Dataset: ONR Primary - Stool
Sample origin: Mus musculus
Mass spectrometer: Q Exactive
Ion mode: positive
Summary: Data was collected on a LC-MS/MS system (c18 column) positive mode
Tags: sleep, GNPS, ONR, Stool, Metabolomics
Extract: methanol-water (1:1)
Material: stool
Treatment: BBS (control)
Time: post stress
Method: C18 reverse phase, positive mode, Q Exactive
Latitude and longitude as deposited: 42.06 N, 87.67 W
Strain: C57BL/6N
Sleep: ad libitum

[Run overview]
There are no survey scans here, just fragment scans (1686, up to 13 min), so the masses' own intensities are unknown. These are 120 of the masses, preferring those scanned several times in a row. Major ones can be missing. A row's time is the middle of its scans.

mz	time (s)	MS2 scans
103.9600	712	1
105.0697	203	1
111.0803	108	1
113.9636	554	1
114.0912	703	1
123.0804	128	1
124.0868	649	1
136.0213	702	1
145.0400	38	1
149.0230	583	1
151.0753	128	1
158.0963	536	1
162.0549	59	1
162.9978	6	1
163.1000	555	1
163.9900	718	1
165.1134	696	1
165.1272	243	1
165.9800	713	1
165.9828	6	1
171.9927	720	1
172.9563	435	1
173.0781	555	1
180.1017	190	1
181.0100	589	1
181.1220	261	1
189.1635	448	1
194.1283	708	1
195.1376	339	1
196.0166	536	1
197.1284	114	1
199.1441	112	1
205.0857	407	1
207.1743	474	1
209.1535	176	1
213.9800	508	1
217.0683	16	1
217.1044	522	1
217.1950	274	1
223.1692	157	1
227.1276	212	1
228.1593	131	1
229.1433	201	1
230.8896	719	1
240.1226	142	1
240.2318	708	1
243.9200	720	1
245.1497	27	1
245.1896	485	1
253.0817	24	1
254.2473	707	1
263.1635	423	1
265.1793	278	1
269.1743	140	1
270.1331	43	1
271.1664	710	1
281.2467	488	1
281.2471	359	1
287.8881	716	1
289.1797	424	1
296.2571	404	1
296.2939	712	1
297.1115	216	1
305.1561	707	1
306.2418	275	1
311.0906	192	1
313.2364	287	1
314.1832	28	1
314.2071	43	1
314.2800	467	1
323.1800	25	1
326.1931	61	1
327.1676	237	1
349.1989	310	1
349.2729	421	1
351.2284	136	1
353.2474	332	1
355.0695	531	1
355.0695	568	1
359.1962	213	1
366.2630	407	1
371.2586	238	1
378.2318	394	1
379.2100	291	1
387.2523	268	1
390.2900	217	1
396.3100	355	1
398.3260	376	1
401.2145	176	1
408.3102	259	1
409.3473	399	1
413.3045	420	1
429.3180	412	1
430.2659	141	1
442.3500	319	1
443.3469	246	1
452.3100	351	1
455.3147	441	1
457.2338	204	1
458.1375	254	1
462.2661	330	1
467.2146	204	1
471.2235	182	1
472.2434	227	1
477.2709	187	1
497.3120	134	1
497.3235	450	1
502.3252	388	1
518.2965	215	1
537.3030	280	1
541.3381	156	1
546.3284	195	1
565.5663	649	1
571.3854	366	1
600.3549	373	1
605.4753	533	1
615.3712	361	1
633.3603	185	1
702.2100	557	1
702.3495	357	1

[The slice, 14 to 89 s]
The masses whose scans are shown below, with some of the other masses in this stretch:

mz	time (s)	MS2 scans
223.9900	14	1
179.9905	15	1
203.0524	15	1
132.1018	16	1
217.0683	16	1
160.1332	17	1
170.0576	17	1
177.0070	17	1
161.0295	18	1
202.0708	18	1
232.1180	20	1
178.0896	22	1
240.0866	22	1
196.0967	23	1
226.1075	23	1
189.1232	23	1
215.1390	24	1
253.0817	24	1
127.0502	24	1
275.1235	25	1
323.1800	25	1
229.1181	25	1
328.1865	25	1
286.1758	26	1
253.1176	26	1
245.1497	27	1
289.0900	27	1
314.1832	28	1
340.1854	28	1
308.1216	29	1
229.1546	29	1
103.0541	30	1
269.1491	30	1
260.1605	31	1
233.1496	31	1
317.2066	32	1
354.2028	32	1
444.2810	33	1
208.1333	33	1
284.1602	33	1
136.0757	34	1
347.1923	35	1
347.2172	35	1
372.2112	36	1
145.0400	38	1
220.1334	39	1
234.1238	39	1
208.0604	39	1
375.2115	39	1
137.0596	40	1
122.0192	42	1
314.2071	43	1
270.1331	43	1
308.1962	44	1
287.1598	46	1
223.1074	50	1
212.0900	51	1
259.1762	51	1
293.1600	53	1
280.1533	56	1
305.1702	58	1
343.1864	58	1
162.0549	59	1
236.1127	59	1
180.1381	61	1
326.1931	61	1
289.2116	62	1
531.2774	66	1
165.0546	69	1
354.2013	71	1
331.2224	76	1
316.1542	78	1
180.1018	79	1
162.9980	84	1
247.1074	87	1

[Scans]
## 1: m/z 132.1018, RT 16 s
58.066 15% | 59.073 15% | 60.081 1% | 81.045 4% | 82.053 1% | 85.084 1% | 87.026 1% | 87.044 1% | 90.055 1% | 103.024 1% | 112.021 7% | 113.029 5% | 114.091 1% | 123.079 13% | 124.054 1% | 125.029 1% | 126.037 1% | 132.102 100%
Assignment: The ion is C6H14NO2+. A better scan would help confirm this. Confidence 0.97.
Peak assignments:
58.066 = C3H8N+
87.044 = C4H7O2+
114.091 = C6H12NO+
132.102 = C6H14NO2+ precursor

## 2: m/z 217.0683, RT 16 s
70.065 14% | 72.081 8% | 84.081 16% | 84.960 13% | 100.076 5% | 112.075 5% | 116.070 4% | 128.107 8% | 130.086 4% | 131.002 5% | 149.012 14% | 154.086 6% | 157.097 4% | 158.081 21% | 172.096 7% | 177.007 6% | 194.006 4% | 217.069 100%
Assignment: Fragments with one fitting formula: 112.075 C6H10NO+, 70.065 C4H8N+. Possible markers: 70.065 (proline immonium). No confident formula. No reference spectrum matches.

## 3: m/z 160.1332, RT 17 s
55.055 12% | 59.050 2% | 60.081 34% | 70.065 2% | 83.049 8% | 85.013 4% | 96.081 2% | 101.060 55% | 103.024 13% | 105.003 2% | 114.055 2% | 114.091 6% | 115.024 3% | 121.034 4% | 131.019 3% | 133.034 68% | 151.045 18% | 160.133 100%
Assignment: The ion is C8H18NO2+. A better scan would help confirm this. Confidence 0.98.
Peak assignments:
55.055 = C4H7+
60.081 = C3H10N+
83.049 = C5H7O+
101.060 = C5H9O2+
114.091 = C6H12NO+
160.133 = C8H18NO2+ precursor

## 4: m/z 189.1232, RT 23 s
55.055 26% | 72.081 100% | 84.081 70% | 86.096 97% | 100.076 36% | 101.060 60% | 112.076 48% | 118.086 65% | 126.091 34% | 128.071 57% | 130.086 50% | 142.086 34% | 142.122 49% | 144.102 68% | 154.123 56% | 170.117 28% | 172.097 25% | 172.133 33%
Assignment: Ion C8H17N2O3+, likely [M+H]+ of C8H16N2O3; structure open. Confidence 0.82.
Chance of each structure for C8H16N2O3 [M+H]+:
0.06 N-alpha-acetyllysine, CC(=O)NC(CCCCN)C(=O)O
0.06 2-(5-aminopentanoylamino)propanoic acid, CC(NC(=O)CCCCN)C(=O)O
0.05 Ala-Val, CC(N)C(=O)NC(C(=O)O)C(C)C
0.03 2-(3-aminopropanoylamino)-3-methylbutanoic acid, CC(C)C(NC(=O)CCN)C(=O)O
0.80 something else
Peak assignments:
55.055 = C4H7+
72.081 = C4H10N+
84.081 = C5H10N+
86.096 = C5H12N+
100.076 = C5H10NO+
101.060 = C5H9O2+
112.076 = C6H10NO+
118.086 = C5H12NO2+
126.091 = C7H12NO+
128.071 = C6H10NO2+
130.086 = C6H12NO2+
142.086 = C7H12NO2+
144.102 = C7H14NO2+
172.097 = C8H14NO3+

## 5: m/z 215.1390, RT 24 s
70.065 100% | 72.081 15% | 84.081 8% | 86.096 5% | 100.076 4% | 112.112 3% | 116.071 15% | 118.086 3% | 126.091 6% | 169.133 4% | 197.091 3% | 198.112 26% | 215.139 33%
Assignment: Ion C10H19N2O3+, likely [M+H]+ of C10H18N2O3; structure open. Confidence 0.97. Likely class: Carboxylic acids and derivatives.
Chance of each structure for C10H18N2O3 [M+H]+:
0.19 1-(5-aminopentanoyl)pyrrolidine-2-carboxylic acid, NCCCCC(=O)N1CCCC1C(=O)O (in silico)
0.81 something else
Peak assignments:
70.065 = C4H8N+
72.081 = C4H10N+
84.081 = C5H10N+
86.096 = C5H12N+
116.071 = C5H10NO2+
126.091 = C7H12NO+
198.112 = C10H16NO3+
215.139 = C10H19N2O3+ precursor

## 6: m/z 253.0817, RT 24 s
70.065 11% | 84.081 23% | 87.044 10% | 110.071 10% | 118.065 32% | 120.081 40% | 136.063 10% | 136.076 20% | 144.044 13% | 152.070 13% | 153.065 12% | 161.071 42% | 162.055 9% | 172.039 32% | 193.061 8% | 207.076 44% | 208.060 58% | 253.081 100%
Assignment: Ion C11H13N2O5+, likely [M+H]+ of C11H12N2O5; structure open. Confidence 0.84.
Chance of each structure for C11H12N2O5 [M+H]+:
0.10 2-[(2-aminobenzoyl)amino]butanedioic acid, Nc1ccccc1C(=O)NC(CC(=O)O)C(=O)O
0.90 something else
Peak assignments:
70.065 = C4H8N+
84.081 = C5H10N+
87.044 = C4H7O2+
118.065 = C8H8N+
120.081 = C8H10N+
136.063 = C7H8N2O+•
136.076 = C8H10NO+
144.044 = C9H6NO+
152.070 = C8H10NO2+
153.065 = C7H9N2O2+
161.071 = C9H9N2O+
162.055 = C9H8NO2+
172.039 = C10H6NO2+
193.061 = C9H9N2O3+
207.076 = C10H11N2O3+
208.060 = C10H10NO4+
253.081 = C11H13N2O5+ precursor

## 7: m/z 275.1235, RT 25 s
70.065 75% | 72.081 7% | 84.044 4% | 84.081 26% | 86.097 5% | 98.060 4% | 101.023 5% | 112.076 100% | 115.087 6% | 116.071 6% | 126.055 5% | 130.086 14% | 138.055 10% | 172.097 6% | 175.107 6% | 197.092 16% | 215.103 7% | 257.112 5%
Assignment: Ion C11H19N2O6+, likely [M+H]+ of C11H18N2O6; structure open. Confidence 0.98. Likely class: Carboxylic acids and derivatives.
Chance of each structure for C11H18N2O6 [M+H]+:
0.09 CC(=O)NCCCC(NC(=O)CCC(=O)O)C(=O)O (in silico)
0.06 CC(=O)NC(CCCNC(=O)CCC(=O)O)C(=O)O (in silico)
0.85 something else
Peak assignments:
70.065 = C4H8N+
72.081 = C4H10N+
84.044 = C4H6NO+
84.081 = C5H10N+
86.097 = C5H12N+
98.060 = C5H8NO+
101.023 = C4H5O3+
112.076 = C6H10NO+
115.087 = C5H11N2O+
116.071 = C5H10NO2+
126.055 = C6H8NO2+
130.086 = C6H12NO2+
138.055 = C7H8NO2+
172.097 = C8H14NO3+
175.107 = C7H15N2O3+
197.092 = C9H13N2O3+
215.103 = C9H15N2O4+
257.112 = C11H17N2O5+

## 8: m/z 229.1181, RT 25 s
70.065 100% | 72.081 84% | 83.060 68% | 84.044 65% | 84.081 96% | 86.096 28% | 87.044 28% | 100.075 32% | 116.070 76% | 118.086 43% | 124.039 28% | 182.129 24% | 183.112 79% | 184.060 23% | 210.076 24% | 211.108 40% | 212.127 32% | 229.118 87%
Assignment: Ion C10H17N2O4+, likely [M+H]+ of C10H16N2O4; structure open. Confidence 0.93.
Peak assignments:
70.065 = C4H8N+
72.081 = C4H10N+
83.060 = C4H7N2+
84.044 = C4H6NO+
84.081 = C5H10N+
86.096 = C5H12N+
87.044 = C4H7O2+
100.075 = C5H10NO+
116.070 = C5H10NO2+
118.086 = C5H12NO2+
124.039 = C6H6NO2+
183.112 = C9H15N2O2+
184.060 = C8H10NO4+
211.108 = C10H15N2O3+
229.118 = C10H17N2O4+ precursor

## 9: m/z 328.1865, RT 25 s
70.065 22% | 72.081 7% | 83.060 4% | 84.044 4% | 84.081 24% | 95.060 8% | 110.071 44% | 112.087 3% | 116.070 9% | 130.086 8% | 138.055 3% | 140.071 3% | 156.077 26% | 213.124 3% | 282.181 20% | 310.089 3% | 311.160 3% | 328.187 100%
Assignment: Best ion formula, uncertain: C15H26N3O5+. Confidence 0.66.
Peak assignments:
70.065 = C4H8N+
72.081 = C4H10N+
83.060 = C4H7N2+
84.044 = C4H6NO+
84.081 = C5H10N+
95.060 = C5H7N2+
110.071 = C5H8N3+
112.087 = C5H10N3+
116.070 = C5H10NO2+
130.086 = C6H12NO2+
138.055 = C7H8NO2+
140.071 = C7H10NO2+
156.077 = C6H10N3O2+
213.124 = C10H17N2O3+
282.181 = C14H24N3O3+
311.160 = C15H23N2O5+
328.187 = C15H26N3O5+ precursor

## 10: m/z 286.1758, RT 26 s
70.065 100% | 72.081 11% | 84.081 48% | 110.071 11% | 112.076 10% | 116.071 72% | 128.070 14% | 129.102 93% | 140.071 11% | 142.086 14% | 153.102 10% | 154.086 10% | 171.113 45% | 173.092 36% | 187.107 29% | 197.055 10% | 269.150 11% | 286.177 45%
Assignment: Ion C13H24N3O4+, likely [M+H]+ of C13H23N3O4; structure open. Confidence 0.96. Likely class: Carboxylic acids and derivatives.
Chance of each structure for C13H23N3O4 [M+H]+:
0.17 NCCCCCC(=O)NCC(=O)N1CCCC1C(=O)O
0.07 CC(=O)NC(CCCCN)C(=O)N1CCCC1C(=O)O (in silico)
0.76 something else
Peak assignments:
70.065 = C4H8N+
72.081 = C4H10N+
84.081 = C5H10N+
110.071 = C5H8N3+
112.076 = C6H10NO+
116.071 = C5H10NO2+
128.070 = C6H10NO2+
129.102 = C6H13N2O+
140.071 = C7H10NO2+
142.086 = C7H12NO2+
153.102 = C8H13N2O+
154.086 = C8H12NO2+
171.113 = C8H15N2O2+
173.092 = C7H13N2O3+
187.107 = C8H15N2O3+
269.150 = C13H21N2O4+
286.177 = C13H24N3O4+ precursor

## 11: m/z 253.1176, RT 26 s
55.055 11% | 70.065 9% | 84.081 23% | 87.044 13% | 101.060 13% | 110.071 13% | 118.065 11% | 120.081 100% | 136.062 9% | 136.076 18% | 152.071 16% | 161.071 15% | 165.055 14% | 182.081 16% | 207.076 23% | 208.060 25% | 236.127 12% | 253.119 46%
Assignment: Ion C12H17N2O4+, likely [M+H]+ of C12H16N2O4; structure open. Confidence 0.93.
Peak assignments:
55.055 = C4H7+
70.065 = C4H8N+
84.081 = C5H10N+
87.044 = C4H7O2+
101.060 = C5H9O2+
118.065 = C8H8N+
120.081 = C8H10N+
136.076 = C8H10NO+
152.071 = C8H10NO2+
161.071 = C9H9N2O+
165.055 = C9H9O3+
182.081 = C9H12NO3+
207.076 = C10H11N2O3+
208.060 = C10H10NO4+
253.119 = C12H17N2O4+ precursor

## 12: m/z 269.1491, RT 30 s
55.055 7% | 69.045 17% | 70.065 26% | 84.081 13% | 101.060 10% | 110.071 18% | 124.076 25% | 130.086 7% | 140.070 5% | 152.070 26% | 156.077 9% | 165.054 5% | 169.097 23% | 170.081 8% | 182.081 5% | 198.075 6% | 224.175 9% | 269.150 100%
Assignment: Comes out with scan 10, and the two masses fit one molecule, C13H23N3O4, as [M+H]+ there and [M+H-NH3]+ here. From this scan alone: Tentatively Cc1ncc(CO)c(CNC(C(=O)O)C(C)C)c1O (C13H20N2O4, [M+H]+). Confidence 0.55.
Chance of each structure for C13H20N2O4 [M+H]+:
0.55 Cc1ncc(CO)c(CNC(C(=O)O)C(C)C)c1O
0.45 something else
Peak assignments:
55.055 = C4H7+
69.045 = C3H5N2+
70.065 = C4H8N+
84.081 = C5H10N+
101.060 = C5H9O2+
124.076 = C7H10NO+
130.086 = C6H12NO2+
140.070 = C7H10NO2+
152.070 = C8H10NO2+
165.054 = C9H9O3+
169.097 = C8H13N2O2+
170.081 = C8H12NO3+
182.081 = C9H12NO3+
198.075 = C9H12NO4+
269.150 = C13H21N2O4+ precursor

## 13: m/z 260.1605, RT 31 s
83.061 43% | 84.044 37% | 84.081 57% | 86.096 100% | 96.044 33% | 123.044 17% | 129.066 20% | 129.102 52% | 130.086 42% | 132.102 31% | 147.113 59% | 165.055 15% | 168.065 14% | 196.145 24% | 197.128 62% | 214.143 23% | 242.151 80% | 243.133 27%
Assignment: Ion C11H22N3O4+, likely [M+H]+ of C11H21N3O4; structure open. Confidence 0.97. Likely class: Carboxylic acids and derivatives.
Peak assignments:
83.061 = C4H7N2+
84.044 = C4H6NO+
84.081 = C5H10N+
86.096 = C5H12N+
96.044 = C5H6NO+
123.044 = C7H7O2+
129.066 = C5H9N2O2+
129.102 = C6H13N2O+
130.086 = C6H12NO2+
132.102 = C6H14NO2+
147.113 = C6H15N2O2+
168.065 = C8H10NO3+
196.145 = C10H18N3O+
197.128 = C10H17N2O2+
242.151 = C11H20N3O3+
243.133 = C11H19N2O4+

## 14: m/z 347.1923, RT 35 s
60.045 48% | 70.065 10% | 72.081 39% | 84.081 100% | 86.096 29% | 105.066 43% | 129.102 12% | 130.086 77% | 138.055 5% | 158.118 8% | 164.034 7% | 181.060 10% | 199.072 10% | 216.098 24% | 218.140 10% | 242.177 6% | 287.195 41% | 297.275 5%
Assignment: Ion C14H27N4O6+, likely [M+H]+ of C14H26N4O6; structure open. Confidence 0.95. Likely class: Carboxylic acids and derivatives.
Chance of each structure for C14H26N4O6 [M+H]+:
0.05 Ser-Gln-Ile, CCC(C)C(NC(=O)C(CCC(N)=O)NC(=O)C(N)CO)C(=O)O
0.05 Ser-Gln-Leu, CC(C)CC(NC(=O)C(CCC(N)=O)NC(=O)C(N)CO)C(=O)O
0.90 something else
Peak assignments:
60.045 = C2H6NO+
70.065 = C4H8N+
72.081 = C4H10N+
84.081 = C5H10N+
86.096 = C5H12N+
105.066 = C3H9N2O2+
129.102 = C6H13N2O+
130.086 = C6H12NO2+
138.055 = C7H8NO2+
158.118 = C8H16NO2+
164.034 = C8H6NO3+
181.060 = C8H9N2O3+
199.072 = C8H11N2O4+
216.098 = C8H14N3O4+

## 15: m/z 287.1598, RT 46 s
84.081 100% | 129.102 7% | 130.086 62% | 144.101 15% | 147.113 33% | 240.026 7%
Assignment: Best ion formula, uncertain: C13H23N2O5+. Confidence 0.66. Likely class: Carboxylic acids and derivatives.
Peak assignments:
84.081 = C5H10N+
129.102 = C6H13N2O+
130.086 = C6H12NO2+
144.101 = C7H14NO2+
147.113 = C6H15N2O2+

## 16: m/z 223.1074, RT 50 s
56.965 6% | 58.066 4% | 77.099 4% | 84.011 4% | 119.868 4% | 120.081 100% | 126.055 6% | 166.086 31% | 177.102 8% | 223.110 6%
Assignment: Glycyl-phenylalanine, NCC(=O)NC(Cc1ccccc1)C(=O)O or a close isomer (C11H14N2O3, [M+H]+). Confidence 0.92. Likely class: Carboxylic acids and derivatives.
Peak assignments:
58.066 = C3H8N+
120.081 = C8H10N+
126.055 = C6H8NO2+
166.086 = C9H12NO2+
177.102 = C10H13N2O+

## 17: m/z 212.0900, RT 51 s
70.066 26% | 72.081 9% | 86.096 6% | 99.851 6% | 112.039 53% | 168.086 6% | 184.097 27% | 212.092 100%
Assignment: The ion is C10H14NO4+. Confidence 0.99.
Peak assignments:
70.066 = C4H8N+
72.081 = C4H10N+
112.039 = C5H6NO2+
184.097 = C9H14NO3+
212.092 = C10H14NO4+ precursor

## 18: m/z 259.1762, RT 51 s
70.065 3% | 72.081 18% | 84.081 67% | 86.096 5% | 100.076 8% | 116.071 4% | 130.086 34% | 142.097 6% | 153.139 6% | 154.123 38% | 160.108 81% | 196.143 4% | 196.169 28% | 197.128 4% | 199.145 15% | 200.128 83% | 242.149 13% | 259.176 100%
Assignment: Ion C11H23N4O3+, likely [M+H]+ of C11H22N4O3; structure open. Confidence 0.99. Likely class: Carboxylic acids and derivatives.
Chance of each structure for C11H22N4O3 [M+H]+:
0.19 CC(C)C(NC(=O)CCCCNC(=N)N)C(=O)O (in silico)
0.81 something else
Peak assignments:
70.065 = C4H8N+
72.081 = C4H10N+
84.081 = C5H10N+
86.096 = C5H12N+
100.076 = C5H10NO+
116.071 = C5H10NO2+
130.086 = C6H12NO2+
142.097 = C6H12N3O+
153.139 = C9H17N2+
154.123 = C9H16NO+
160.108 = C6H14N3O2+
197.128 = C10H17N2O2+
199.145 = C10H19N2O2+
200.128 = C10H18NO3+
242.149 = C11H20N3O3+
259.176 = C11H23N4O3+ precursor

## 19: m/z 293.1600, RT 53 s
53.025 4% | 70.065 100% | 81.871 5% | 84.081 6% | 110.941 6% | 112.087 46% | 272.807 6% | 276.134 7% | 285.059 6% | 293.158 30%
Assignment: Best ion formula, uncertain: C14H21N4O3+. Confidence 0.58.
Peak assignments:
70.065 = C4H8N+
84.081 = C5H10N+
112.087 = C5H10N3+
276.134 = C14H18N3O3+
293.158 = C14H21N4O3+ precursor

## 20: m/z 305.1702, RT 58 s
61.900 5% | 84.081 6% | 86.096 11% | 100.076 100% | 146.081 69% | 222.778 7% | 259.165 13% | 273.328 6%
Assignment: Ion C13H25N2O6+, likely [M+H]+ of C13H24N2O6; structure open. Confidence 0.97. Likely class: Carboxylic acids and derivatives.
Chance of each structure for C13H24N2O6 [M+H]+:
0.05 CCC(C)C(NC(=O)C(NC(C)C(=O)O)C(C)O)C(=O)O (in silico)
0.05 CCC(C)C(NC(=O)C(C)NC(C(=O)O)C(C)O)C(=O)O (in silico)
0.90 something else
Peak assignments:
84.081 = C5H10N+
86.096 = C5H12N+
100.076 = C5H10NO+
146.081 = C6H12NO3+
259.165 = C12H23N2O4+

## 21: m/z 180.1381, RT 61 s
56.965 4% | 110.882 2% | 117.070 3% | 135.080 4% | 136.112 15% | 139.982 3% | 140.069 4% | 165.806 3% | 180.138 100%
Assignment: The ion is C11H18NO+. Confidence 0.99.
Peak assignments:
117.070 = C9H9+
135.080 = C9H11O+
136.112 = C9H14N+
180.138 = C11H18NO+ precursor

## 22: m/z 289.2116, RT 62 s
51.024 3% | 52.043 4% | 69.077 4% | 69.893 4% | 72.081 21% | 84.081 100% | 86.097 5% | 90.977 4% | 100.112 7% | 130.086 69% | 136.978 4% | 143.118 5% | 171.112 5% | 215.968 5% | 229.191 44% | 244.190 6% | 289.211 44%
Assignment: Ion C14H29N2O4+, likely [M+H]+ of C14H28N2O4; structure open. Confidence 0.93. Likely class: Carboxylic acids and derivatives.
Peak assignments:
72.081 = C4H10N+
84.081 = C5H10N+
86.097 = C5H12N+
100.112 = C6H14N+
130.086 = C6H12NO2+
143.118 = C7H15N2O+
171.112 = C8H15N2O2+
229.191 = C12H25N2O2+
244.190 = C13H26NO3+
289.211 = C14H29N2O4+ precursor

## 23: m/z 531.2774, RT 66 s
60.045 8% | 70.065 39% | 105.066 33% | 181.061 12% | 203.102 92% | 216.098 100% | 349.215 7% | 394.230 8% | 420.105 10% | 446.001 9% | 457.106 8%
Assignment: Ion C22H39N6O9+, likely [M+H]+ of C22H38N6O9; structure open. Confidence 0.90. Likely class: Polypeptides.
Peak assignments:
60.045 = C2H6NO+
70.065 = C4H8N+
105.066 = C3H9N2O2+
181.061 = C8H9N2O3+
203.102 = C8H15N2O4+
216.098 = C8H14N3O4+
394.230 = C15H32N5O7+

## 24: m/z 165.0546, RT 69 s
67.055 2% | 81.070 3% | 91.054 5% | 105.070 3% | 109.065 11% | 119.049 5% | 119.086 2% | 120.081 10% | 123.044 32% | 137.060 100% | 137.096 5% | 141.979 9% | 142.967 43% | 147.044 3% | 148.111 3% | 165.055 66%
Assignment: The ion is C9H9O3+. Confidence 1.00.
Peak assignments:
91.054 = C7H7+
109.065 = C7H9O+
119.049 = C8H7O+
123.044 = C7H7O2+
137.060 = C8H9O2+
165.055 = C9H9O3+ precursor

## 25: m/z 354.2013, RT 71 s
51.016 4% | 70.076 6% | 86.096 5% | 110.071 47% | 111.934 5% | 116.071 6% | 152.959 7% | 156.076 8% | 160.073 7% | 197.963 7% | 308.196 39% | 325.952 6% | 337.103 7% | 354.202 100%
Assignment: Ion C17H28N3O5+, likely [M+H]+ of C17H27N3O5; structure open. Confidence 0.93. Likely class: Carboxylic acids and derivatives.
Chance of each structure for C17H27N3O5 [M+H]+:
0.15 O=C(O)CCCCCCCCCC(=O)NC(Cc1cnc[nH]1)C(=O)O (in silico)
0.05 CCCCCC1OC(O)CC1n1cnc(CC(NC(C)=O)C(=O)O)c1
0.80 something else
Peak assignments:
86.096 = C5H12N+
110.071 = C5H8N3+
116.071 = C5H10NO2+
156.076 = C6H10N3O2+
308.196 = C16H26N3O3+
354.202 = C17H28N3O5+ precursor

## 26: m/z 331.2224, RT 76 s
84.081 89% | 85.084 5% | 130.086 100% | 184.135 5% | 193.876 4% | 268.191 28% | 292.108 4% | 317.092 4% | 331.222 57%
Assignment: Ion C16H31N2O5+, likely [M+H]+ of C16H30N2O5; structure open. Confidence 0.95. Likely class: Carboxylic acids and derivatives.
Chance of each structure for C16H30N2O5 [M+H]+:
0.12 NC(CCCCNC(=O)CCCCCCCCC(=O)O)C(=O)O (in silico)
0.07 NCCCCC(NC(=O)CCCCCCCCC(=O)O)C(=O)O (in silico)
0.81 something else
Peak assignments:
84.081 = C5H10N+
130.086 = C6H12NO2+
268.191 = C15H26NO3+
331.222 = C16H31N2O5+ precursor

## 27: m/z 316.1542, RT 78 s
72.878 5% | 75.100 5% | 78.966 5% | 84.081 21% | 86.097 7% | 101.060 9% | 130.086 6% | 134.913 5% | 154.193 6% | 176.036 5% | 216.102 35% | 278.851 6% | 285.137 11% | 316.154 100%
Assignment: The ion is C18H22NO4+. Confidence 0.99.
Peak assignments:
84.081 = C5H10N+
86.097 = C5H12N+
101.060 = C5H9O2+
130.086 = C6H12NO2+
216.102 = C13H14NO2+
285.137 = C17H19NO3+•
316.154 = C18H22NO4+ precursor

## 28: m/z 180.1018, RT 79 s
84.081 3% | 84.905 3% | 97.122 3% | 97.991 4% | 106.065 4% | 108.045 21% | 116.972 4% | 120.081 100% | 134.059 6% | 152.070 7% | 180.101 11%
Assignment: Ion C10H14NO2+, likely [M+H]+ of C10H13NO2; structure open. Confidence 0.96.
Chance of each structure for C10H13NO2 [M+H]+:
0.06 N-[4-(2-hydroxyethyl)phenyl]acetamide, CC(=O)Nc1ccc(CCO)cc1
0.04 Methyl l-phenylalaninate, COC(=O)C(N)Cc1ccccc1
0.90 something else
Peak assignments:
108.045 = C6H6NO+
120.081 = C8H10N+
134.059 = C8H8NO+
152.070 = C8H10NO2+
180.101 = C10H14NO2+ precursor

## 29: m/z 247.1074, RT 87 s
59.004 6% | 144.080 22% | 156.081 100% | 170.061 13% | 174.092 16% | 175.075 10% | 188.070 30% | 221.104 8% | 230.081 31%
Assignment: Ion C13H15N2O3+, likely [M+H]+ of C13H14N2O3; structure open. Confidence 0.97.
Chance of each structure for C13H14N2O3 [M+H]+:
0.36 O=C(O)C1Cc2c([nH]c3ccccc23)C(CO)N1
0.04 N-Acetyltryptophan, CC(=O)NC(Cc1c[nH]c2ccccc12)C(=O)O
0.60 something else
Peak assignments:
144.080 = C10H10N+
156.081 = C11H10N+
170.061 = C11H8NO+
174.092 = C11H12NO+
175.075 = C11H11O2+
188.070 = C11H10NO2+
230.081 = C13H12NO3+

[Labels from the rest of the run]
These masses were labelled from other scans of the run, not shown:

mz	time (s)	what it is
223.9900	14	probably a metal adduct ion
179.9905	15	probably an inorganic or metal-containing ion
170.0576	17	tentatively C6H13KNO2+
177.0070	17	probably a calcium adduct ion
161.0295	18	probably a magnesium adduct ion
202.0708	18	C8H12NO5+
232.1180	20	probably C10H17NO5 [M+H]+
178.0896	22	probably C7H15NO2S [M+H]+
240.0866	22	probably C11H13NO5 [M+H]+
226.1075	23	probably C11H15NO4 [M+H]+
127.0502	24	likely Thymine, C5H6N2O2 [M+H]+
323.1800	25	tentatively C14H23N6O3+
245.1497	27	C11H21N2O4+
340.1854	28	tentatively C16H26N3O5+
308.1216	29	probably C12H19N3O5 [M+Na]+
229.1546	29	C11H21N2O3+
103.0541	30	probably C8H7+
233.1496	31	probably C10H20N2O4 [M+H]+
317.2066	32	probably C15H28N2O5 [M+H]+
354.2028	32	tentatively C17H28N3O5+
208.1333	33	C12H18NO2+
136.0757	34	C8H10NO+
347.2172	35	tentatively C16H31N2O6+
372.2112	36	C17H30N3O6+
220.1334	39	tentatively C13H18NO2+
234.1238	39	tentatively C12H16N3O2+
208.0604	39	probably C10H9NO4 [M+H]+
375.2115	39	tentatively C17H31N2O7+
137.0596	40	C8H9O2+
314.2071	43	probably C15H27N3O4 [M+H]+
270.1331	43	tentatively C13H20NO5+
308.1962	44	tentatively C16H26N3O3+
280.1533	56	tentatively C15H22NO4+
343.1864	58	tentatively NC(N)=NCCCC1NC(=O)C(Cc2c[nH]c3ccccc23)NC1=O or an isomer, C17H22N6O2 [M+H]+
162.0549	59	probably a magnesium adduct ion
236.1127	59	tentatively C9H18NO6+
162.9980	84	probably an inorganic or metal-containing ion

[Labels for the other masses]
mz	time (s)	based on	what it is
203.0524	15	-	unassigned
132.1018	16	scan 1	probably C6H14NO2+
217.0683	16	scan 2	unassigned
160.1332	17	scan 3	probably C8H18NO2+
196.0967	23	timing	probably [M+H-2H2O]+ of the molecule that gives 232.1180 (C10H17NO5)
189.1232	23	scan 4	probably C8H16N2O3 [M+H]+
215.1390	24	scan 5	probably C10H18N2O3 [M+H]+
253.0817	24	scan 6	probably C11H12N2O5 [M+H]+
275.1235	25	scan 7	probably C11H18N2O6 [M+H]+
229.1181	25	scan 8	probably C10H16N2O4 [M+H]+
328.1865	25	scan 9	tentatively C15H26N3O5+
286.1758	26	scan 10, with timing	probably [M+NH4]+ of the molecule that gives 269.1491 (tentatively Cc1ncc(CO)c(CNC(C(=O)O)C(C)C)c1O)
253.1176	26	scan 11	probably C12H16N2O4 [M+H]+
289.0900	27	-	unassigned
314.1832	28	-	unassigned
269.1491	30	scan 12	tentatively Cc1ncc(CO)c(CNC(C(=O)O)C(C)C)c1O, C13H20N2O4 [M+H]+
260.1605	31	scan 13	probably C11H21N3O4 [M+H]+
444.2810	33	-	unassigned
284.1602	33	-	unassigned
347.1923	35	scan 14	probably C14H26N4O6 [M+H]+
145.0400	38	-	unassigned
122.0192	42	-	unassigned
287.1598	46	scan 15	tentatively C13H23N2O5+
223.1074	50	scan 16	Glycyl-phenylalanine or an isomer, C11H14N2O3 [M+H]+
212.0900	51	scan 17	C10H14NO4+
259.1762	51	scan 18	probably C11H22N4O3 [M+H]+
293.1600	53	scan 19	tentatively C14H21N4O3+
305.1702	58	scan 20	probably C13H24N2O6 [M+H]+
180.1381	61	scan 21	C11H18NO+
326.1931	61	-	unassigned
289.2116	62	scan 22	probably C14H28N2O4 [M+H]+
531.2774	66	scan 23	probably C22H38N6O9 [M+H]+
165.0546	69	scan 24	C9H9O3+
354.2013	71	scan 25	probably C17H27N3O5 [M+H]+
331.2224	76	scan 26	probably C16H30N2O5 [M+H]+
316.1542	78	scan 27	C18H22NO4+
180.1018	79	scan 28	probably C10H13NO2 [M+H]+
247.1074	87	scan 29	probably C13H14N2O3 [M+H]+

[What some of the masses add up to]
- At 20 s, 2 masses probably come from one molecule, C10H17NO5: 232.1180 [M+H]+ and 196.0967 [M+H-2H2O]+.
- At 30 s, 2 masses probably come from one molecule, tentatively Cc1ncc(CO)c(CNC(C(=O)O)C(C)C)c1O (C13H20N2O4): 269.1491 [M+H]+ and 286.1758 [M+NH4]+.